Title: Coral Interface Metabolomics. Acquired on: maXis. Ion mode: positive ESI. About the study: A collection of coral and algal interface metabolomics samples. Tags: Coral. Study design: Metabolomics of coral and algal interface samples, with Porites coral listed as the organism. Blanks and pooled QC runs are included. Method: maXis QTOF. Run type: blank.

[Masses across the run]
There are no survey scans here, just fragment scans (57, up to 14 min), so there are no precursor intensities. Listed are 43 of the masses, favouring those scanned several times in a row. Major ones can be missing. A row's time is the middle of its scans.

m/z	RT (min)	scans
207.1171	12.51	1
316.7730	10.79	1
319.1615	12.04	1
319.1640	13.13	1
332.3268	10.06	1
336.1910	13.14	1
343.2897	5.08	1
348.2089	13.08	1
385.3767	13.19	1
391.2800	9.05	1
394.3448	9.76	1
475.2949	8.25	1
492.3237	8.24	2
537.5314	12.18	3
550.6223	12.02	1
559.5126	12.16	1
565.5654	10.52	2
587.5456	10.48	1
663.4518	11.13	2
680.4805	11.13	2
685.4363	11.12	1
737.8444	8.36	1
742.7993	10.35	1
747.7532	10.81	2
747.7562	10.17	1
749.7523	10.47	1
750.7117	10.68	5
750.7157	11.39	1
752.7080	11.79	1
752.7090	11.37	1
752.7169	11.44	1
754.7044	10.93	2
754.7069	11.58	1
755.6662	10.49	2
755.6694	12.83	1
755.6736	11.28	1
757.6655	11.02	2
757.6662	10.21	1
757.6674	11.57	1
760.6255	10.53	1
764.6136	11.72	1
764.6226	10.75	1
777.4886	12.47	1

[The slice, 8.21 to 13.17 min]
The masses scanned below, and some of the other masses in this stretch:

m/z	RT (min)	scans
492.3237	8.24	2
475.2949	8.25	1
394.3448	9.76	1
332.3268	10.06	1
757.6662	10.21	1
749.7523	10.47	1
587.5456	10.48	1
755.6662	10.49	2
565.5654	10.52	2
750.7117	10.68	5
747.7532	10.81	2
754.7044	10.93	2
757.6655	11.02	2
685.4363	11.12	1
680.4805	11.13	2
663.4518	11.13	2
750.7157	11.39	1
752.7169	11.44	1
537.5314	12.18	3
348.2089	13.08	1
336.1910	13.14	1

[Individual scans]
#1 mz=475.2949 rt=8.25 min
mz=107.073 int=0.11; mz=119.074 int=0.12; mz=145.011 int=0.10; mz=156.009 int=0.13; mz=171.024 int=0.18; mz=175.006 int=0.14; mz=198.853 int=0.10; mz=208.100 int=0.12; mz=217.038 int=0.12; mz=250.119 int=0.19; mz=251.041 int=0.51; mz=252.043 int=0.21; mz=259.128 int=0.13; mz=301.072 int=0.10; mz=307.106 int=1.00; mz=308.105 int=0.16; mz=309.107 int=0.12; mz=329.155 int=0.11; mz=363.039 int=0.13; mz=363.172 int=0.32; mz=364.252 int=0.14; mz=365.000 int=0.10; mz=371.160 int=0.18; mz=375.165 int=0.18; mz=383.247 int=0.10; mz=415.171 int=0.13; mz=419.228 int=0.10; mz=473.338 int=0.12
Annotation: Ion formula probably C28H44O4P+. A better scan would help confirm this. Much of the strong signal is not assigned to this ion.

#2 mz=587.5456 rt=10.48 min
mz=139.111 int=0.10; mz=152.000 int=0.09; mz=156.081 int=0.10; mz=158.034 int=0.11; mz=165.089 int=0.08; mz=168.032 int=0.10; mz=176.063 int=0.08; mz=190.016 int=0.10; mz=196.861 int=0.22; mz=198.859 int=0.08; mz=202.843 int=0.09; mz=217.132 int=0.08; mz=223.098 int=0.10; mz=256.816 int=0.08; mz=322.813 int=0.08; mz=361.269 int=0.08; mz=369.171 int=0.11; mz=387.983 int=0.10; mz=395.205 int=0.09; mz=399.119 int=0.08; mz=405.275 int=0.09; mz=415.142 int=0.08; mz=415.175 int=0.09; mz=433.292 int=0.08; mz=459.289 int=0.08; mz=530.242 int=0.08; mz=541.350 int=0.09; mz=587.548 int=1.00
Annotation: Ion formula probably C36H72N2NaO2+. This ion alone may not settle the call.

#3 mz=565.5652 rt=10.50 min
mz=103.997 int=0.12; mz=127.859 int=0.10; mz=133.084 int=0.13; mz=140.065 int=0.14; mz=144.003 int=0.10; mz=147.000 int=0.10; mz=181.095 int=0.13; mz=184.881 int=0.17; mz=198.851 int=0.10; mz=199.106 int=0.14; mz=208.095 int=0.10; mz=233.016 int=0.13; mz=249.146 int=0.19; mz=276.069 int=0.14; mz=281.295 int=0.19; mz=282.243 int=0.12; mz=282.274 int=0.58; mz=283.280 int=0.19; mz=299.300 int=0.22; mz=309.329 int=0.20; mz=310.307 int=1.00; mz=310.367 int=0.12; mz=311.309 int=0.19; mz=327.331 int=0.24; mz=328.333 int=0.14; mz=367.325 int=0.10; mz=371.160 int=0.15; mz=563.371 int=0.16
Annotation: Ion formula probably C36H73N2O2+. Much of the strong signal is not assigned to this ion.

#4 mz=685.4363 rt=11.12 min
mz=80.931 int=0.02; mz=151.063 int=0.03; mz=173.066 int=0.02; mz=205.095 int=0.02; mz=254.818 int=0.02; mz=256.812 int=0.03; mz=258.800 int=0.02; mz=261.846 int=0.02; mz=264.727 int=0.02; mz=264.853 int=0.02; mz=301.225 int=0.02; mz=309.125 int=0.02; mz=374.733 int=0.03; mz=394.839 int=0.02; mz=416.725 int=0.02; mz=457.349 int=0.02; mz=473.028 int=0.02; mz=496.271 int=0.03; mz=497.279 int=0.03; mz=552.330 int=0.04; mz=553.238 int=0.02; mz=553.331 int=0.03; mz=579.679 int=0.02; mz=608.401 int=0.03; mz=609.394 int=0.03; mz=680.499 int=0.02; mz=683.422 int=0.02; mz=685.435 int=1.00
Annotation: The ion is C42H63NaO4P+. This ion alone may not settle the call.

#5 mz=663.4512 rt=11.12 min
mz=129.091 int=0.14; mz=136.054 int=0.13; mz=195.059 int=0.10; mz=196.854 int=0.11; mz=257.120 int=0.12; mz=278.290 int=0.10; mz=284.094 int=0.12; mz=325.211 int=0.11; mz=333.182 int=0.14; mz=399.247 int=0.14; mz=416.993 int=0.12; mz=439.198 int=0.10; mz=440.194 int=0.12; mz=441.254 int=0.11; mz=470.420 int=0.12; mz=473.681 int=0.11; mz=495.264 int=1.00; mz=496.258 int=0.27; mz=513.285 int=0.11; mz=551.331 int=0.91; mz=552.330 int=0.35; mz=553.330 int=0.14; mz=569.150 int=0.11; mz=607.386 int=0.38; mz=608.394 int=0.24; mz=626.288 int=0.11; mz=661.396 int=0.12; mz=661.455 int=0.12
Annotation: [M+H]+ of C42H63O4P; a weak lead is Tris(2,4-di-tert-butylphenyl)phosphate, CC(C)(C)c1ccc(OP(=O)(Oc2ccc(C(C)(C)C)cc2C(C)(C)C)Oc2ccc(C(C)(C)C)cc2C(C)(C)C)c(C(C)(C)C)c1 or something close to it.

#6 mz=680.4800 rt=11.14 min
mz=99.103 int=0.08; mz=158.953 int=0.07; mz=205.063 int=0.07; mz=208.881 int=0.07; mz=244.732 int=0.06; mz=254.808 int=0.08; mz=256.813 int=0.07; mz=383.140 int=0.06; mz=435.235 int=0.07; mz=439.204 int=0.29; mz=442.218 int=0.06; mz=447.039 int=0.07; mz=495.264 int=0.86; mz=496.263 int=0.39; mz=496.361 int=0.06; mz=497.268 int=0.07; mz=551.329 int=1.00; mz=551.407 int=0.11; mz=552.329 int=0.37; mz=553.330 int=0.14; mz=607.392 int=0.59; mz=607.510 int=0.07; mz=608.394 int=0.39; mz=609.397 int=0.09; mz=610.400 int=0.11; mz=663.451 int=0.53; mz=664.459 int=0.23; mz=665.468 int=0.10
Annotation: Appears at about the same time as scan 5, and the two masses fit one molecule, C42H63O4P, as [M+H]+ there and [M+NH4]+ here. The ion is then C42H67NO4P+.
Peaks:
664.459 = C42H65O4P+•
663.451 = C42H64O4P+ (loss of NH3)
607.392 = C38H56O4P+ (loss of C4H11N)
551.329 = C34H48O4P+
496.263 = C29H39NO4P+
495.264 = C30H40O4P+
439.204 = C26H32O4P+
383.140 = C22H24O4P+
205.063 = C8H14O4P+

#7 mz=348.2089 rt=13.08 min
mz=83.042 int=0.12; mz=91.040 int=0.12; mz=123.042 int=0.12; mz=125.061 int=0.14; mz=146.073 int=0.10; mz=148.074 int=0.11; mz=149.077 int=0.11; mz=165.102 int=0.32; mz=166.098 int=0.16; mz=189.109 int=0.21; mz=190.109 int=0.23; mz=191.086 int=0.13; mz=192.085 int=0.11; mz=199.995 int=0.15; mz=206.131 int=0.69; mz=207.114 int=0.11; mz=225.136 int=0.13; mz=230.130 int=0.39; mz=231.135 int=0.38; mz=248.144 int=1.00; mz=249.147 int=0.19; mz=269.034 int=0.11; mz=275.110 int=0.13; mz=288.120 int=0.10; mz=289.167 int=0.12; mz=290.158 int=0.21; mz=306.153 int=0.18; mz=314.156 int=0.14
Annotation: Unknown.

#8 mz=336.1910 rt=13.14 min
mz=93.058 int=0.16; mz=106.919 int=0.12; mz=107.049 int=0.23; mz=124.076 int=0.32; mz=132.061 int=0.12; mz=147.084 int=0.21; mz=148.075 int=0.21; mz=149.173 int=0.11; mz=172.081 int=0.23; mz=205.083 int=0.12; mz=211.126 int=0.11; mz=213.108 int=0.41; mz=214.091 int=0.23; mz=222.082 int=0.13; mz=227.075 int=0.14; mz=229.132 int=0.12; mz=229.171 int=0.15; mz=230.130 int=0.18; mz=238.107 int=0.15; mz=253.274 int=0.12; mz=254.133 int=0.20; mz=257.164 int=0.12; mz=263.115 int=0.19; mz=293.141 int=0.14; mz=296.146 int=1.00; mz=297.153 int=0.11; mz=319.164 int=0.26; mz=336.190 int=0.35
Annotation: Precursor loses NH3 to 319.164.

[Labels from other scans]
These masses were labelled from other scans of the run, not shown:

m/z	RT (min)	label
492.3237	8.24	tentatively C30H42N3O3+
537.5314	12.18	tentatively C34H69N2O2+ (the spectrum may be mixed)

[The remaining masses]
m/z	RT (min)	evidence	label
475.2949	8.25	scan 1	tentatively C28H44O4P+ (the spectrum may be mixed)
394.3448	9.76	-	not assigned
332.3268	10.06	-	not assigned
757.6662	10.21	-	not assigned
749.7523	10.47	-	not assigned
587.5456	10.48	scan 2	tentatively C36H72N2NaO2+
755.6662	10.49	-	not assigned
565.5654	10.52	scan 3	tentatively C36H73N2O2+ (the spectrum may be mixed)
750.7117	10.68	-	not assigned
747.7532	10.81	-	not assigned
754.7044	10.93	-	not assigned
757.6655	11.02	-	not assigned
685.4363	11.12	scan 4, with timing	probably [M+Na]+ of the molecule that gives 663.4518 (tentatively Tris(2,4-di-tert-butylphenyl)phosphate or an isomer), usually a lab contaminant
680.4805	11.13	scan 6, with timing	probably [M+NH4]+ of the molecule that gives 663.4518 (tentatively Tris(2,4-di-tert-butylphenyl)phosphate or an isomer), usually a lab contaminant
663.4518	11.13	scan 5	tentatively Tris(2,4-di-tert-butylphenyl)phosphate or an isomer, C42H63O4P [M+H]+, usually a lab contaminant
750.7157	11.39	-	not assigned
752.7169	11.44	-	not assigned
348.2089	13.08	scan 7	not assigned
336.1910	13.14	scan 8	not assigned

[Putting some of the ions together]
- At 11.13 min, 3 masses probably come from one molecule, tentatively Tris(2,4-di-tert-butylphenyl)phosphate or an isomer (C42H63O4P), usually a lab contaminant: 663.4518 [M+H]+, 685.4363 [M+Na]+ and 680.4805 [M+NH4]+.